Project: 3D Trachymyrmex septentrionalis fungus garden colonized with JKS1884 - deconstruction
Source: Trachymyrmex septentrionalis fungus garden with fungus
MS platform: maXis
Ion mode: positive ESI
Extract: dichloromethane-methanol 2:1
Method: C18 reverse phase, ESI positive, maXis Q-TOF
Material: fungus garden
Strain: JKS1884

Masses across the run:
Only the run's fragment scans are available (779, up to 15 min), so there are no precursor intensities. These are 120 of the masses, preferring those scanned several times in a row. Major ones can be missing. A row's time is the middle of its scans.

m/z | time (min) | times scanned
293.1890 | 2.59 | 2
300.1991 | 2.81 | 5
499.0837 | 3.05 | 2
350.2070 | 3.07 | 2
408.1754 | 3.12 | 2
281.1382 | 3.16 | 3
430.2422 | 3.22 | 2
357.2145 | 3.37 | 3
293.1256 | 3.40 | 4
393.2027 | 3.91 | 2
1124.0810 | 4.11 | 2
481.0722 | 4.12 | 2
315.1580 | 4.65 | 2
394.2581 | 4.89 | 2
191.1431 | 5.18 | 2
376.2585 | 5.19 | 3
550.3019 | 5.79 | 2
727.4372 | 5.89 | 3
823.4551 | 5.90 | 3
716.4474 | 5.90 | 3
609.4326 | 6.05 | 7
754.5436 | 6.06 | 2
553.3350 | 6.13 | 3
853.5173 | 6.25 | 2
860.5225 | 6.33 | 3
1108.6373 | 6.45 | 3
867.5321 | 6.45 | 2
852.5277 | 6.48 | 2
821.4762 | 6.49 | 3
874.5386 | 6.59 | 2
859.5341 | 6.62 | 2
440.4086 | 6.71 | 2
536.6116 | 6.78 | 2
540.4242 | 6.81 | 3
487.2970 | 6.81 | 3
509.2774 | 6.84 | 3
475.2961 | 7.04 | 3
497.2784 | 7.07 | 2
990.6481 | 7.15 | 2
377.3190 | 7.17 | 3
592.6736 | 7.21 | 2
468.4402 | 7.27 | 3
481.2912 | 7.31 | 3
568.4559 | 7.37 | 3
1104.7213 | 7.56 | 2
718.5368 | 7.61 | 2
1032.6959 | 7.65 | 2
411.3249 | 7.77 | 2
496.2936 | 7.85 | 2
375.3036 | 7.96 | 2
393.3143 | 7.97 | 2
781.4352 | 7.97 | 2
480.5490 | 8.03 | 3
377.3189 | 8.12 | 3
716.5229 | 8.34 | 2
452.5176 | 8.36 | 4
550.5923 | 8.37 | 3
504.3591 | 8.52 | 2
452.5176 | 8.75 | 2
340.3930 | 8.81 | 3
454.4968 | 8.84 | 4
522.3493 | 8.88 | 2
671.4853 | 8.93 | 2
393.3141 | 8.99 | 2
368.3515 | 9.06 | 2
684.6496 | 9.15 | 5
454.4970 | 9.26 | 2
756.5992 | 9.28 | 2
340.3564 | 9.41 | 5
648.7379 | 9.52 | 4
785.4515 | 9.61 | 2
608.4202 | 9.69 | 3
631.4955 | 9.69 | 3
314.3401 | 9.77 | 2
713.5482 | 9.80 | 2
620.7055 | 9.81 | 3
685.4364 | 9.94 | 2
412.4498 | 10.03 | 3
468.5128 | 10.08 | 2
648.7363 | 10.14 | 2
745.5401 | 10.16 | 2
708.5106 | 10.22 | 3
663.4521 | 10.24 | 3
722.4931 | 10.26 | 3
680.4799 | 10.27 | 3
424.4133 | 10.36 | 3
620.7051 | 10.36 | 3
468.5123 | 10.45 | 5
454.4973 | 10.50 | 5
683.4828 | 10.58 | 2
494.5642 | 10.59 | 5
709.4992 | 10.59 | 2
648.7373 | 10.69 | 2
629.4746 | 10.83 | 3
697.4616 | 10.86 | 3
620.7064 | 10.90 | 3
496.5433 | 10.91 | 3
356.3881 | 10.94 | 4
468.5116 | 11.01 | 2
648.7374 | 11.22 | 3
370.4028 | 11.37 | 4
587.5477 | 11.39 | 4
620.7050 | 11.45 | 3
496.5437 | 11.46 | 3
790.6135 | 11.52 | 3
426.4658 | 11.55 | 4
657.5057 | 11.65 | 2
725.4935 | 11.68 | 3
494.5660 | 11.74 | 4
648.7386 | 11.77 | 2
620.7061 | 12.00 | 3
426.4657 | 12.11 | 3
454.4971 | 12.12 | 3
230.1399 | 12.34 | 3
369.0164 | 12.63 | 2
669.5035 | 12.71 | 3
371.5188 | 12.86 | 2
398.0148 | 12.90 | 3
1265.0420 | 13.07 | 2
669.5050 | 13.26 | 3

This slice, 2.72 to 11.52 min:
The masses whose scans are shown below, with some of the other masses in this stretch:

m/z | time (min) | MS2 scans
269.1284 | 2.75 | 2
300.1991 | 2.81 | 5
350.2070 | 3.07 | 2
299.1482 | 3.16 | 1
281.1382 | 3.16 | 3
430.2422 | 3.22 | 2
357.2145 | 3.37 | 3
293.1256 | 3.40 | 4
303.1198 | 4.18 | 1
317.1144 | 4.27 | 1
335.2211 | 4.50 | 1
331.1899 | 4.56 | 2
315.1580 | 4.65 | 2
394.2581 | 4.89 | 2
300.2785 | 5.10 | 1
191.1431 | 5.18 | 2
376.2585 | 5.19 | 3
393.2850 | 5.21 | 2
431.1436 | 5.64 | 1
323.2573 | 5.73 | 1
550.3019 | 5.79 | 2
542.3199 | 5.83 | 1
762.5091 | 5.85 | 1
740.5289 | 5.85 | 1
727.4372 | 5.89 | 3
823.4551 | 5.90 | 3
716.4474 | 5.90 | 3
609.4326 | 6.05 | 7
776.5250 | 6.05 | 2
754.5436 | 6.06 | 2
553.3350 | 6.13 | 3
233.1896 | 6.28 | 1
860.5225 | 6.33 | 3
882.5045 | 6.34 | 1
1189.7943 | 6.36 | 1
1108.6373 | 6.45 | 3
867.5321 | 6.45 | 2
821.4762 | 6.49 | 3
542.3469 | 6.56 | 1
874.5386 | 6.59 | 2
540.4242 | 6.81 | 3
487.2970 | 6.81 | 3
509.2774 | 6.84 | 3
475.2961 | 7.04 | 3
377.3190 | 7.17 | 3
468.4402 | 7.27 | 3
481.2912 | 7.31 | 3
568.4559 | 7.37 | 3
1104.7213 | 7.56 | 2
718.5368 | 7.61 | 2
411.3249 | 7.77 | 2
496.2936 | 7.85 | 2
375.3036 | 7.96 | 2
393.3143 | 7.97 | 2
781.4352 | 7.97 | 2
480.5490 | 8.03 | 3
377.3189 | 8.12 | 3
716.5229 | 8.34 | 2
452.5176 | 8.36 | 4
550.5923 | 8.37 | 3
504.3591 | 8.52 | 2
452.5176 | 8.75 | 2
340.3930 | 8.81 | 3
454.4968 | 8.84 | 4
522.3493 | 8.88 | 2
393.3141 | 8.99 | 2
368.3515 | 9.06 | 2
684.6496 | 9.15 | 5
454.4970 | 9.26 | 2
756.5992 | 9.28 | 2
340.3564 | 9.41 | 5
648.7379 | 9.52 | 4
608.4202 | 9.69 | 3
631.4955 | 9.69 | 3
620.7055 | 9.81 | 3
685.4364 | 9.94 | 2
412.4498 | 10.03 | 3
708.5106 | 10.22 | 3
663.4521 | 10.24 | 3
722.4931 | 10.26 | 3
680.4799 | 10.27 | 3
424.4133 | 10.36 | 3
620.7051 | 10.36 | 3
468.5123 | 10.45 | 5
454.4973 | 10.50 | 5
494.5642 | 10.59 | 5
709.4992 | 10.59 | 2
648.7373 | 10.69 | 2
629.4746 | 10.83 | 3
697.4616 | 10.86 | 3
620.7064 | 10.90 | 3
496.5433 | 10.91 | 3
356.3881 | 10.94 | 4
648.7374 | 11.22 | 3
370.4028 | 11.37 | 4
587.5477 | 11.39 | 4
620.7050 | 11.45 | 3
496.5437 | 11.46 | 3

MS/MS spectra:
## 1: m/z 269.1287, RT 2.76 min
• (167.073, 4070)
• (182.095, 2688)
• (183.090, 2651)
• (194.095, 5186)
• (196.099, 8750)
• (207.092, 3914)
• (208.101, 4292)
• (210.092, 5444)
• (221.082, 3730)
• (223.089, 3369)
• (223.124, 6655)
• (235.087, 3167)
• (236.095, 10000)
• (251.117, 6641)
Likely formula C16H16N2O2 ([M+H]+, ion C16H17N2O2+).
Possible structures for C16H16N2O2 [M+H]+ (probability):
  29% Rugulovasine B, CNC1Cc2c[nH]c3cccc(c23)C12C=C(C)C(=O)O2
  8% CC1=CC2(O)c3cccc4[nH]cc(c34)CC2N(C)C1=O
  63% something else
Fragment ions:
  167.073: C12H9N+•
  196.099: C13H12N2+•
  207.092: C14H11N2+
  208.101: C14H12N2+•
  210.092: C14H12NO+
  223.124: C15H15N2+
  235.087: C15H11N2O+
  236.095: C15H12N2O+•
  251.117: C16H15N2O+

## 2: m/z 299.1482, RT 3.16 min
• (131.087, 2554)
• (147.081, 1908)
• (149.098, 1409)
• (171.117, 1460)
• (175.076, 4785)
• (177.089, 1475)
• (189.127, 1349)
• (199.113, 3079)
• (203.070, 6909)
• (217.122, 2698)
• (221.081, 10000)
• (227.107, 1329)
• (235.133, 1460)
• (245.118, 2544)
Level 2: Hydroheptilidic-acid | C15H22O6 | [M+H]+ | CC(C)C1CCC2(O)COC(=O)C2C1C=C(CO)C(=O)O.
Fragment ions:
  131.087: C10H11+
  147.081: C10H11O+
  171.117: C13H15+
  189.127: C13H17O+
  199.113: C14H15O+
  203.070: C12H11O3+
  217.122: C14H17O2+
  221.081: C12H13O4+
  227.107: C15H15O2+
  235.133: C14H19O3+
  245.118: C15H17O3+

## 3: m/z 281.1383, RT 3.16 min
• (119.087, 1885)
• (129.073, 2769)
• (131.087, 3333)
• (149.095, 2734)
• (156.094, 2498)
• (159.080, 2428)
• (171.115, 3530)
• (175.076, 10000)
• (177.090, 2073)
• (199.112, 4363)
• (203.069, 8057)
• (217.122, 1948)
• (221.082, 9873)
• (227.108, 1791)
Elutes with scan 2, and the two masses fit one molecule, C15H22O6, as [M+H]+ there and [M+H-H2O]+ here. So this ion is probably C15H21O5+.
Fragment ions:
  119.087: C9H11+
  131.087: C10H11+
  156.094: C12H12+•
  159.080: C11H11O+
  175.076: C11H11O2+
  199.112: C14H15O+
  203.069: C12H11O3+
  217.122: C14H17O2+
  221.082: C12H13O4+
  227.108: C15H15O2+

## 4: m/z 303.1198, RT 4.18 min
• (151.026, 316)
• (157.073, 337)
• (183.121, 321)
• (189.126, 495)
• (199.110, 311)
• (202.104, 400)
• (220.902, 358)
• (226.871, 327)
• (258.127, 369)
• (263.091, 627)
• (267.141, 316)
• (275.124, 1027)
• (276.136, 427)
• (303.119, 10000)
Tentative composition C15H20NaO5+.

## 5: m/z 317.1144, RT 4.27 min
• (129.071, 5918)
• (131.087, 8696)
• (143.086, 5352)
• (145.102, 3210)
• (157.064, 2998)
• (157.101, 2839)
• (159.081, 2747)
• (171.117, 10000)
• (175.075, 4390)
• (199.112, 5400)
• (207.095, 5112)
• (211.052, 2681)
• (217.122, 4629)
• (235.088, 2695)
Tentatively Heptelidic acid chlorohydrin, CC(C)C1CCC(O)(CCl)C2C(=O)OCC(C(=O)O)=CC12 (C15H21ClO5, [M+H]+).
Possible structures for C15H21ClO5 [M+H]+ (probability):
  60% Heptelidic acid chlorohydrin, CC(C)C1CCC(O)(CCl)C2C(=O)OCC(C(=O)O)=CC12
  6% Rhinomilisin I, CC(C(=O)O)C1CCC(O)(CCl)C2CCC(C(=O)O)=CC12
  34% something else
Fragment ions:
  143.086: C11H11+
  145.102: C11H13+
  157.064: C11H9O+
  157.101: C12H13+
  159.081: C11H11O+
  171.117: C13H15+
  199.112: C14H15O+
  207.095: C13H16Cl+
  211.052: C11H12ClO2+
  217.122: C14H17O2+
  235.088: C14H16ClO+

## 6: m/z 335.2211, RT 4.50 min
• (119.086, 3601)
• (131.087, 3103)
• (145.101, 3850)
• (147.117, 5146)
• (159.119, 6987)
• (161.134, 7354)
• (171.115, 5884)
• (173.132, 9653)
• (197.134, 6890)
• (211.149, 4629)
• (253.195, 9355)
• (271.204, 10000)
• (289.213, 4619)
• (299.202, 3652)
Likely formula C20H30O4 ([M+H]+, ion C20H31O4+).

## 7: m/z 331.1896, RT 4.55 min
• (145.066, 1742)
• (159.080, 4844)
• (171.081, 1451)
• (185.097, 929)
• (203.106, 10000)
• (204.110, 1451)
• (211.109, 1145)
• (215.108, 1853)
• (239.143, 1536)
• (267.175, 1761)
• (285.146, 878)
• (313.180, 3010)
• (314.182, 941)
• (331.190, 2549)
[M+H]+ of C20H26O4; probably 15-Hydroxy-7-oxodehydroabietic acid, CC(C)(O)c1ccc2c(c1)C(=O)CC1C(C)(C(=O)O)CCCC21C or a near isomer. Likely class: Prenol lipids.
Possible structures for C20H26O4 [M+H]+ (probability):
  46% 15-Hydroxy-7-oxodehydroabietic acid, CC(C)(O)c1ccc2c(c1)C(=O)CC1C(C)(C(=O)O)CCCC21C
  3% CC(CO)c1ccc2c(c1)C(=O)CC1C(C)(C(=O)O)CCCC21C (in silico)
  51% something else
Fragment ions:
  145.066: C10H9O+
  159.080: C11H11O+
  171.081: C12H11O+
  185.097: C13H13O+
  203.106: C13H15O2+
  215.108: C14H15O2+
  239.143: C17H19O+
  267.175: C19H23O+
  313.180: C20H25O3+
  331.190: C20H27O4+ (precursor)

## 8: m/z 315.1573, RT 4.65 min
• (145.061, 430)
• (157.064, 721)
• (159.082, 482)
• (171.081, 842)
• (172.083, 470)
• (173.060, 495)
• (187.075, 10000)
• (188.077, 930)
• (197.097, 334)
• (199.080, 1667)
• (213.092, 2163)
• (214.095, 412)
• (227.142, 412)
Tentatively CC(=O)c1ccc2c(c1)C(=O)CC1C(C)(C(=O)O)CCCC21C (C19H22O4, [M+H]+). Likely class: Prenol lipids.
Possible structures for C19H22O4 [M+H]+ (probability):
  58% CC(=O)c1ccc2c(c1)C(=O)CC1C(C)(C(=O)O)CCCC21C
  42% something else
Fragment ions:
  157.064: C11H9O+
  171.081: C12H11O+
  173.060: C11H9O2+
  187.075: C12H11O2+
  213.092: C14H13O2+
  227.142: C16H19O+

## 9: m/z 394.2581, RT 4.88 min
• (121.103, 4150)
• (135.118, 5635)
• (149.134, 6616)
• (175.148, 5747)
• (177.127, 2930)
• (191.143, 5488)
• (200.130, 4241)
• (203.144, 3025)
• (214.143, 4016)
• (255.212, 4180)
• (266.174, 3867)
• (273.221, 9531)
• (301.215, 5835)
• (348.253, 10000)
Likely formula C22H35NO5 ([M+H]+, ion C22H36NO5+).
Fragment ions:
  175.148: C13H19+
  177.127: C12H17O+
  191.143: C13H19O+
  203.144: C14H19O+
  214.143: C11H20NO3+
  255.212: C19H27+
  266.174: C15H24NO3+
  273.221: C19H29O+
  301.215: C20H29O2+
  348.253: C21H34NO3+

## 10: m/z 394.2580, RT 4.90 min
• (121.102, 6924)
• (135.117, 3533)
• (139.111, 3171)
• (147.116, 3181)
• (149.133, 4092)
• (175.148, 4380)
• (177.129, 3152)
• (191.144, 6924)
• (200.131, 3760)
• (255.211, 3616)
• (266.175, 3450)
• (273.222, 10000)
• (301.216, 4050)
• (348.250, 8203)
Likely formula C22H35NO5 ([M+H]+, ion C22H36NO5+).

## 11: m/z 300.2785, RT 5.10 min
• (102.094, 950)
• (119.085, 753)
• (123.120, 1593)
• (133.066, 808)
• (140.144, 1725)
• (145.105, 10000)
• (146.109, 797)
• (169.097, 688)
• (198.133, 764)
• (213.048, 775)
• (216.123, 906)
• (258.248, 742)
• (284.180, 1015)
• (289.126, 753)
No confident match or formula.

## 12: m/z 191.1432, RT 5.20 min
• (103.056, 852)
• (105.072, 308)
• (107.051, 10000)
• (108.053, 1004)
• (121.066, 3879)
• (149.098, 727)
Tentative composition C13H19O+. The call may need more than this one scan. Much of the strong signal is not assigned to this ion.

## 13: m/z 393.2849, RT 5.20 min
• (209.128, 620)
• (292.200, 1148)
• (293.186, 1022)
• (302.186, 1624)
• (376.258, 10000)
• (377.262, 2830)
Tentatively CC(C)(C)C(=O)Nc1cc(NC(=O)C(C)(C)C)cc(NC(=O)C(C)(C)C)c1 (C21H33N3O3, [M+NH4]+). Likely class: Benzene and substituted derivatives.
Possible structures for C21H33N3O3 [M+NH4]+ (probability):
  67% CC(C)(C)C(=O)Nc1cc(NC(=O)C(C)(C)C)cc(NC(=O)C(C)(C)C)c1
  5% N-[3,5-bis(2-methylbutanoylamino)phenyl]-2-methylbutanamide, CCC(C)C(=O)Nc1cc(NC(=O)C(C)CC)cc(NC(=O)C(C)CC)c1
  28% something else
Fragment ions:
  209.128: C11H17N2O2+
  293.186: C16H25N2O3+
  376.258: C21H34N3O3+

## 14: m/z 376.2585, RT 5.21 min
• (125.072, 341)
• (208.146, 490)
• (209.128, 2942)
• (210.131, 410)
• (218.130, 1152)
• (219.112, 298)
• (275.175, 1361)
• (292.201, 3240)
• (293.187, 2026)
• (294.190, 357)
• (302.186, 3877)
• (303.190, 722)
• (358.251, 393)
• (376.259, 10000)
Appears at about the same time as scan 13, and the two masses fit one molecule, C21H33N3O3, as [M+NH4]+ there and [M+H]+ here. That would make the ion C21H34N3O3+.
Fragment ions:
  125.072: C6H9N2O+
  208.146: C11H18N3O+
  209.128: C11H17N2O2+
  275.175: C16H23N2O2+
  292.201: C16H26N3O2+
  293.187: C16H25N2O3+
  302.186: C17H24N3O2+
  358.251: C21H32N3O2+
  376.259: C21H34N3O3+ (precursor)

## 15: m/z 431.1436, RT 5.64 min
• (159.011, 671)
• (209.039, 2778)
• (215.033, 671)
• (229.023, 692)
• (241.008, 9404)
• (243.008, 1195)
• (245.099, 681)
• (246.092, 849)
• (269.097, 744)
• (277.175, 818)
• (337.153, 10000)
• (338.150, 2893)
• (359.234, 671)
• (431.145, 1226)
[M+Na]+ of C20H28N2O3S2; a weak lead is bis(methylthio)silvatin, CSC1C(=O)N(C)C(Cc2ccc(OCC=C(C)C)cc2)(SC)C(=O)N1C or something close to it.
Fragment ions:
  159.011: C6H7O3S+
  241.008: C7H10N2NaO2S2+
  243.008: C11H8NaO3S+
  246.092: C12H17NNaOS+
  337.153: C18H22N2NaO3+
  338.150: C17H26N2OS2+•
  431.145: C20H28N2NaO3S2+ (precursor)

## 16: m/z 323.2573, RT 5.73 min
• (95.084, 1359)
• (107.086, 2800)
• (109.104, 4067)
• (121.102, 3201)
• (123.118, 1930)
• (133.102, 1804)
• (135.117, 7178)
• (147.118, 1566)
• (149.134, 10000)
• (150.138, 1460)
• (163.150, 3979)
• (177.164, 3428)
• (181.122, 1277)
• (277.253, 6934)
The ion is C20H35O3+. This scan alone may not settle the call.

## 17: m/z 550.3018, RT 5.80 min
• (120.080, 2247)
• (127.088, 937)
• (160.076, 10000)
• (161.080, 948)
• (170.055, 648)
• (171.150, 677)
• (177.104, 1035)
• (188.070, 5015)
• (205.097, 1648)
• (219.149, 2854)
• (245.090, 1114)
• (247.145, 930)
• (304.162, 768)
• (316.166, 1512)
Likely formula C30H39N5O5 ([M+H]+, ion C30H40N5O5+).
Fragment ions:
  120.080: C8H10N+
  160.076: C10H10NO+
  171.150: C9H19N2O+
  188.070: C11H10NO2+
  205.097: C11H13N2O2+
  219.149: C13H19N2O+
  245.090: C8H13N4O5+
  247.145: C14H19N2O2+
  304.162: C11H22N5O5+
  316.166: C17H22N3O3+

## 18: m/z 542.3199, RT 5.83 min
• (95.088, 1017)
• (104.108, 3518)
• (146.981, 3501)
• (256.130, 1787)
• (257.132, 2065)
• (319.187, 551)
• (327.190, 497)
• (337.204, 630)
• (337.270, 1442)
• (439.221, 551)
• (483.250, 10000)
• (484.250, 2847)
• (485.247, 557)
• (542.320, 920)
Tentative composition C26H50NNaO7P+.
Fragment ions:
  104.108: C5H14NO+
  439.221: C21H37NaO6P+
  483.250: C23H41NaO7P+
  542.320: C26H50NNaO7P+ (precursor)

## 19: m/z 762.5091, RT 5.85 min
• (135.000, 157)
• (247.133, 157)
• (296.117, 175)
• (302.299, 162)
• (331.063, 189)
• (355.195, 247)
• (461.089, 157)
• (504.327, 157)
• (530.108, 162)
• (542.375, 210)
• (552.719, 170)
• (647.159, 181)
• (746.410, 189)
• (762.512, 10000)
Likely formula C37H69N7O8 ([M+Na]+, ion C37H69N7NaO8+). This ion alone may not settle the call.
Fragment ions:
  247.133: C15H19O3+
  302.299: C22H38+•
  762.512: C37H69N7NaO8+ (precursor)

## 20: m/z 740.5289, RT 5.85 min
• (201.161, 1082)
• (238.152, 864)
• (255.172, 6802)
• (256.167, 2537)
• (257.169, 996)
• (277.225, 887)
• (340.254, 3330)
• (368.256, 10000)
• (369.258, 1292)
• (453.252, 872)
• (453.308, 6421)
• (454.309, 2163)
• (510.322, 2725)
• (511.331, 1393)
Comes out with scan 19, and together they fit one molecule, C37H69N7O8, as [M+Na]+ there and [M+H]+ here. That would make the ion C37H70N7O8+.
Fragment ions:
  201.161: C10H21N2O2+
  238.152: C7H20N5O4+
  255.172: C16H21N3+•
  277.225: C12H29N4O3+
  340.254: C13H34N5O5+
  453.308: C23H41N4O5+
  510.322: C28H46O8+•

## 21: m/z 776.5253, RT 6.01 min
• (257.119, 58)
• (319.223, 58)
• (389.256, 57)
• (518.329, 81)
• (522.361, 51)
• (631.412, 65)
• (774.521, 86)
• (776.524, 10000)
Tentative composition C38H71N7NaO8+. This ion alone may not settle the call.
Fragment ions:
  257.119: C16H17O3+

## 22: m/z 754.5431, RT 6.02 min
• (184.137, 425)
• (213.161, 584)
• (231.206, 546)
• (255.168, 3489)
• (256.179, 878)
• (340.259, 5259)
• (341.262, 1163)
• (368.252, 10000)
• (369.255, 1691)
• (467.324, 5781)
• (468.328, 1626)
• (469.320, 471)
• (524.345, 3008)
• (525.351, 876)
[M+H]+ of C38H71N7O8; a weak lead is Hypocrin NPDG C, CCCCCCCC(=O)NC(C)(C)C(=O)NCC(=O)NC(CC(C)C)C(=O)NC(C)(C)C(=O)NCC(=O)NC(C(=O)NC(CO)CC(C)C)C(C)CC or something close to it.
Fragment ions:
  213.161: C11H21N2O2+
  231.206: C12H27N2O2+
  255.168: C11H21N5O2+•
  340.259: C18H34N3O3+
  368.252: C14H34N5O6+
  467.324: C24H43N4O5+
  524.345: C26H46N5O6+

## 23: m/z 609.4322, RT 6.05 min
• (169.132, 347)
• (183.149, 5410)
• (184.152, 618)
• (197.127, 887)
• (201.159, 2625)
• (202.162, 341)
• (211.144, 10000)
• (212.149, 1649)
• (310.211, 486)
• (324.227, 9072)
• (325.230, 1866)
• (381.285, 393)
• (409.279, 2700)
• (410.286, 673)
Likely formula C31H56N6O6 ([M+H]+, ion C31H57N6O6+).
Possible structures for C31H56N6O6 [M+H]+ (probability):
  13% CCC(C)C(NC(=O)C1CCCN1)C(=O)NC(CC(C)C)C(=O)NC(C)(C)C(=O)N1CCCC1C(=O)NC(CO)C(C)C
  87% something else
Fragment ions:
  183.149: C10H19N2O+
  211.144: C11H19N2O2+
  409.279: C16H37N6O6+

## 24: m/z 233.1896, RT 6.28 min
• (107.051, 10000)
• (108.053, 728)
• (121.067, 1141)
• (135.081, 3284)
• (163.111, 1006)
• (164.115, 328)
Tentative composition C16H25O+. This scan alone may not settle the call. Much of the strong signal is not assigned to this ion.

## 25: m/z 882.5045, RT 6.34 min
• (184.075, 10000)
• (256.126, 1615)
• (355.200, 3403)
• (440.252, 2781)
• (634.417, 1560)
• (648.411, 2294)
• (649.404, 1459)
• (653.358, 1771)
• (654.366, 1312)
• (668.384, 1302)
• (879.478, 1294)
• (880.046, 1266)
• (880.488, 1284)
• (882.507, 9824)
No confident match or formula.

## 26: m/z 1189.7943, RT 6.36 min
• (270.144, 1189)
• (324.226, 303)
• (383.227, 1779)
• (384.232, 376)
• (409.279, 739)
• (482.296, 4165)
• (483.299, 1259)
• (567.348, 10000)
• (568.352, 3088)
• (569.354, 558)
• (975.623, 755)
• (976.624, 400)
Tentative composition C59H105N12O13+. Much of the strong signal is not assigned to this ion.

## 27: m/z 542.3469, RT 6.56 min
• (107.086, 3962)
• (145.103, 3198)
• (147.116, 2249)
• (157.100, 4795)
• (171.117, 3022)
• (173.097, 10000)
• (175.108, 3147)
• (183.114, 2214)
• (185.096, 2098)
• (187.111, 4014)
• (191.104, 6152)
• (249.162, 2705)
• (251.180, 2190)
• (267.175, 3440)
Tentative composition C32H48NO6+. This scan alone may not settle the call.

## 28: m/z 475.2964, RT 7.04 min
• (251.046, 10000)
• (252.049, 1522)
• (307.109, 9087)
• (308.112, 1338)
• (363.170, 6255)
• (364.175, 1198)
Likely formula C28H43O4P ([M+H]+, ion C28H44O4P+).
Fragment ions:
  251.046: C12H12O4P+
  307.109: C16H20O4P+

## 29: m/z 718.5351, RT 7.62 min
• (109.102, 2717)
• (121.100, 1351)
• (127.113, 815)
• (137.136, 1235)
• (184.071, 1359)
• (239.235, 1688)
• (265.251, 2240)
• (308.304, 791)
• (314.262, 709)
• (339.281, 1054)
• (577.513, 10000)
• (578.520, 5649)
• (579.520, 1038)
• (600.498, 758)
The ion is C39H77NO8P+.
Fragment ions:
  109.102: C8H13+
  600.498: C38H66NO4+

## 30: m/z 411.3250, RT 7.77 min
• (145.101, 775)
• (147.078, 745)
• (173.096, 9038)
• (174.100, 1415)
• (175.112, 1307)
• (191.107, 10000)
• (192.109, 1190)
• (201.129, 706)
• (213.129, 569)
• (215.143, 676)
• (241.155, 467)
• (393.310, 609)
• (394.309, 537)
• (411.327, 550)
The ion is C28H43O2+. Likely class: Steroids and steroid derivatives.
Fragment ions:
  145.101: C11H13+
  173.096: C12H13O+
  175.112: C12H15O+
  191.107: C12H15O2+
  201.129: C14H17O+
  213.129: C15H17O+
  215.143: C15H19O+
  411.327: C28H43O2+ (precursor)

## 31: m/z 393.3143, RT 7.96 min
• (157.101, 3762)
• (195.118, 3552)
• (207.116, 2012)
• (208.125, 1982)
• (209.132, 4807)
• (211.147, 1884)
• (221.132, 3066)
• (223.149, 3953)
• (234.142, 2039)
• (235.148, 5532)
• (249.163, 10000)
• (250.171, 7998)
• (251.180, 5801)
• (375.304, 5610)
Tentative composition C28H41O+.
Fragment ions:
  157.101: C12H13+
  195.118: C15H15+
  207.116: C16H15+
  208.125: C16H16+•
  209.132: C16H17+
  221.132: C17H17+
  223.149: C17H19+
  235.148: C18H19+
  249.163: C19H21+
  250.171: C19H22+•
  251.180: C19H23+
  375.304: C28H39+

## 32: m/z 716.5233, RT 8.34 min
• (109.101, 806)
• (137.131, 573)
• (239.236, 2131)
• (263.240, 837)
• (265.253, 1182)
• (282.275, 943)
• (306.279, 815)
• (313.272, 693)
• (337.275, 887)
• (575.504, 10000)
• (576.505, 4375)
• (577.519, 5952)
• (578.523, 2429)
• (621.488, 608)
Fragments are those of a phosphatidylethanolamine. Mass fits PE 34:2, C39H74NO8P, as [M+H]+.
Fragment ions:
  109.101: C8H13+
  239.236: C16H31O+
  265.253: C18H33O+
  306.279: C20H36NO+
  337.275: C21H37O3+
  575.504: C37H67O4+
  577.519: C37H69O4+
  621.488: C34H70O7P+

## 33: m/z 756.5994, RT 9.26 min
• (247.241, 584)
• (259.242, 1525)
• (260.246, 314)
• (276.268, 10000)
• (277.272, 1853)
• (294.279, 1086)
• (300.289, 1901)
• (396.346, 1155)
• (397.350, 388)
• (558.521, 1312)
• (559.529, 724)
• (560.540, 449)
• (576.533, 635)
Likely formula C43H81NO9 ([M+H]+, ion C43H82NO9+).
Fragment ions:
  247.241: C18H31+
  259.242: C19H31+
  276.268: C19H34N+
  294.279: C19H36NO+
  300.289: C18H38NO2+
  396.346: C24H46NO3+
  559.529: C34H71O5+
  560.540: C37H70NO2+

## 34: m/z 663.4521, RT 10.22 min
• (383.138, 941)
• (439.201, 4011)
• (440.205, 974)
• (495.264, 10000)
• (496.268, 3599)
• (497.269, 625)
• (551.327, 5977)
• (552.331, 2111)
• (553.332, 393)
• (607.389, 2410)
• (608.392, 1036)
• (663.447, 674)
[M+H]+, C42H63O4P, c1(C(C)(C)C)ccc(OP(=O)(Oc2ccc(C(C)(C)C)cc2C(C)(C)C)Oc2ccc(C(C)(C)C)cc2C(C)(C)C)c(C(C)(C)C)c1, Tris(2,4-di-tert-butylphenyl)phosphate [level 2].
Fragment ions:
  495.264: C30H40O4P+
  551.327: C34H48O4P+
  607.389: C38H56O4P+
  663.447: C42H64O4P+ (precursor)

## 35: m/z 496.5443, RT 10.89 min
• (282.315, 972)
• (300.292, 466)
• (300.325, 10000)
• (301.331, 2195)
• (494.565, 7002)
The ion is C33H70NO+.
Fragment ions:
  282.315: C19H40N+
  300.325: C19H42NO+

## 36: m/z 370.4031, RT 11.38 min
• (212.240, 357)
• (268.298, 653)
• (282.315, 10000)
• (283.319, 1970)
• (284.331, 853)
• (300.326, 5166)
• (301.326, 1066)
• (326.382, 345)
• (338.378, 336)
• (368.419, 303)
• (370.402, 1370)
The ion is C24H52NO+.
Fragment ions:
  282.315: C19H40N+
  284.331: C19H42N+
  300.326: C19H42NO+
  370.402: C24H52NO+ (precursor)

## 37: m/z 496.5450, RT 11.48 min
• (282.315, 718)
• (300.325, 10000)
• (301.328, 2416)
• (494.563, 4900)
The ion is C33H70NO+.
Fragment ions:
  282.315: C19H40N+
  300.325: C19H42NO+

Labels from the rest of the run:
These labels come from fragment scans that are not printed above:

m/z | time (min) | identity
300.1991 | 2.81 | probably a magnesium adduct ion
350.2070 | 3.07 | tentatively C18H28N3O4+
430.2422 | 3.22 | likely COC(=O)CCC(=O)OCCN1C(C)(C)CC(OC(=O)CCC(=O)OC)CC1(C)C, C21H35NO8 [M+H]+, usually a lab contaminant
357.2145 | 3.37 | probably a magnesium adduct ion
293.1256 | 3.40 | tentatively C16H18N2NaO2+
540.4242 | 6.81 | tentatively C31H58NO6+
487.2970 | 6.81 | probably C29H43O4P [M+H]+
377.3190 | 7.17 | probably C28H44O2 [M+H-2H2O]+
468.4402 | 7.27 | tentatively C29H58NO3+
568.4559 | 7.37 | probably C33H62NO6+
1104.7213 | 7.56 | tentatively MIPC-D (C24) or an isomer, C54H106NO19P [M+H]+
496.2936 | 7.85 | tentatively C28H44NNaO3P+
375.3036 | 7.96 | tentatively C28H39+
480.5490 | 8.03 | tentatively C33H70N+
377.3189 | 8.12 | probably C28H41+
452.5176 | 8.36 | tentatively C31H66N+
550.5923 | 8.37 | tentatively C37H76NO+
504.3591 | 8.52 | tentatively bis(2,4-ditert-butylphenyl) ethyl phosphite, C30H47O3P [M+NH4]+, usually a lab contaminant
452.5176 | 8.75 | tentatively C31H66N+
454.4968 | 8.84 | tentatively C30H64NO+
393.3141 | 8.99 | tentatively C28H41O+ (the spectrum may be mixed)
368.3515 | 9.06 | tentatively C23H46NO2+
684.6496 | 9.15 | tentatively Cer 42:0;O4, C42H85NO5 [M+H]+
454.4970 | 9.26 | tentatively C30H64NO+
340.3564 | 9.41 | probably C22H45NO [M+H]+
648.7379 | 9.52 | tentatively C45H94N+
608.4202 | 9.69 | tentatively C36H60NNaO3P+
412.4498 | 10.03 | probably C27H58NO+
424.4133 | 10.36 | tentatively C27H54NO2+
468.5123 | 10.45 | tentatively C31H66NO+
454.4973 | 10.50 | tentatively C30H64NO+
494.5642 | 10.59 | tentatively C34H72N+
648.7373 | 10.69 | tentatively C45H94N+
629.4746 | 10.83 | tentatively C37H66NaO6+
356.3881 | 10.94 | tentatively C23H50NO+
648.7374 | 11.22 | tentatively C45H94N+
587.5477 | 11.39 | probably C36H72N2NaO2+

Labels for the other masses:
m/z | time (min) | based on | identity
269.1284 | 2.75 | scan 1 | probably C16H16N2O2 [M+H]+
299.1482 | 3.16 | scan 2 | putatively Hydroheptilidic-acid, C15H22O6 [M+H]+
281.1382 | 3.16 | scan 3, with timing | probably [M+H-H2O]+ of the molecule that gives 299.1482 (putatively Hydroheptilidic-acid)
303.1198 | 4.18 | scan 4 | tentatively C15H20NaO5+
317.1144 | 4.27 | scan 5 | tentatively Heptelidic acid chlorohydrin, C15H21ClO5 [M+H]+
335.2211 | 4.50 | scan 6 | probably C20H30O4 [M+H]+
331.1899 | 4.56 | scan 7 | likely 15-Hydroxy-7-oxodehydroabietic acid or an isomer, C20H26O4 [M+H]+
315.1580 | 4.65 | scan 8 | tentatively CC(=O)c1ccc2c(c1)C(=O)CC1C(C)(C(=O)O)CCCC21C, C19H22O4 [M+H]+
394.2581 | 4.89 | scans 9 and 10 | probably C22H35NO5 [M+H]+
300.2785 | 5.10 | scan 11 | no label
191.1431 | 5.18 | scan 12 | tentatively C13H19O+ (the spectrum may be mixed)
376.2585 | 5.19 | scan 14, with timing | probably [M+H]+ of the molecule that gives 393.2850 (C21H33N3O3), usually a lab contaminant
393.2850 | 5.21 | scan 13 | tentatively CC(C)(C)C(=O)Nc1cc(NC(=O)C(C)(C)C)cc(NC(=O)C(C)(C)C)c1, C21H33N3O3 [M+NH4]+, usually a lab contaminant
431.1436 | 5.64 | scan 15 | tentatively bis(methylthio)silvatin or an isomer, C20H28N2O3S2 [M+Na]+
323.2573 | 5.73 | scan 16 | probably C20H35O3+
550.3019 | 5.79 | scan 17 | probably C30H39N5O5 [M+H]+
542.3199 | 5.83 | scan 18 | tentatively C26H50NNaO7P+
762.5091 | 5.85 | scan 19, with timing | probably [M+Na]+ of the molecule that gives 740.5289 (C37H69N7O8)
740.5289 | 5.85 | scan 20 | probably C37H69N7O8 [M+H]+
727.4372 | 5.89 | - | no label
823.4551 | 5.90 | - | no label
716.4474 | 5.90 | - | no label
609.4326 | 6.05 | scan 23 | probably C31H56N6O6 [M+H]+
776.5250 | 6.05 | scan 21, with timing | probably [M+Na]+ of the molecule that gives 754.5436 (tentatively Hypocrin NPDG C or an isomer)
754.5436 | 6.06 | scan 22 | tentatively Hypocrin NPDG C or an isomer, C38H71N7O8 [M+H]+
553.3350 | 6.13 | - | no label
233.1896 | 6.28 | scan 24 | tentatively C16H25O+ (the spectrum may be mixed)
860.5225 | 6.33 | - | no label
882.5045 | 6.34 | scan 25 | no label
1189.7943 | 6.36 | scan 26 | tentatively C59H105N12O13+ (the spectrum may be mixed)
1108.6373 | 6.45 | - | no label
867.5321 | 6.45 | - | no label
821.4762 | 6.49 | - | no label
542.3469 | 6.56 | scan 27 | tentatively C32H48NO6+
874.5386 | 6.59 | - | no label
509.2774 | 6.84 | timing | probably [M+Na]+ of the molecule that gives 487.2970 (C29H43O4P)
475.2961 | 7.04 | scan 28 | probably C28H43O4P [M+H]+
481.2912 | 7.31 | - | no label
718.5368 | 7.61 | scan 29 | C39H77NO8P+
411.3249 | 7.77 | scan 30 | C28H43O2+
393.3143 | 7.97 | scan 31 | tentatively C28H41O+
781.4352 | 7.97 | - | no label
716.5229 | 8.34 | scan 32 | PE 34:2, C39H74NO8P [M+H]+
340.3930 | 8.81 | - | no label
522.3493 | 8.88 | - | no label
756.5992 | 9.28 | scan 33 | probably C43H81NO9 [M+H]+
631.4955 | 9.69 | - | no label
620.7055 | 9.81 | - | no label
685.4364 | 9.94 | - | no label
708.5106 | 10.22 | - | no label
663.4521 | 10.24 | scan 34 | putatively Tris(2,4-di-tert-butylphenyl)phosphate, C42H63O4P [M+H]+, usually a lab contaminant
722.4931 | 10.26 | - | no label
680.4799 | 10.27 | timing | probably [M+NH4]+ of the molecule that gives 663.4521 (putatively Tris(2,4-di-tert-butylphenyl)phosphate), usually a lab contaminant
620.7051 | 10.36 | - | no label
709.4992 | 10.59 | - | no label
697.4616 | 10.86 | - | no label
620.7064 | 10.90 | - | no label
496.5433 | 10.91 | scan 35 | C33H70NO+
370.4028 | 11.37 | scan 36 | C24H52NO+
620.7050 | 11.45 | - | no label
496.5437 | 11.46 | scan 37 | C33H70NO+

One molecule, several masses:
- At 3.16 min, 2 masses probably come from one molecule, putatively Hydroheptilidic-acid (C15H22O6): 299.1482 [M+H]+ and 281.1382 [M+H-H2O]+.
- At 5.21 min, 2 masses probably come from one molecule, tentatively CC(C)(C)C(=O)Nc1cc(NC(=O)C(C)(C)C)cc(NC(=O)C(C)(C)C)c1 (C21H33N3O3), usually a lab contaminant: 393.2850 [M+NH4]+ and 376.2585 [M+H]+.
- At 5.85 min, 2 masses probably come from one molecule, C37H69N7O8: 740.5289 [M+H]+ and 762.5091 [M+Na]+.
- At 6.06 min, 2 masses probably come from one molecule, tentatively Hypocrin NPDG C or an isomer (C38H71N7O8): 754.5436 [M+H]+ and 776.5250 [M+Na]+.
- At 6.81 min, 2 masses probably come from one molecule, C29H43O4P: 487.2970 [M+H]+ and 509.2774 [M+Na]+.
- At 10.24 min, 2 masses probably come from one molecule, putatively Tris(2,4-di-tert-butylphenyl)phosphate (C42H63O4P), usually a lab contaminant: 663.4521 [M+H]+ and 680.4799 [M+NH4]+.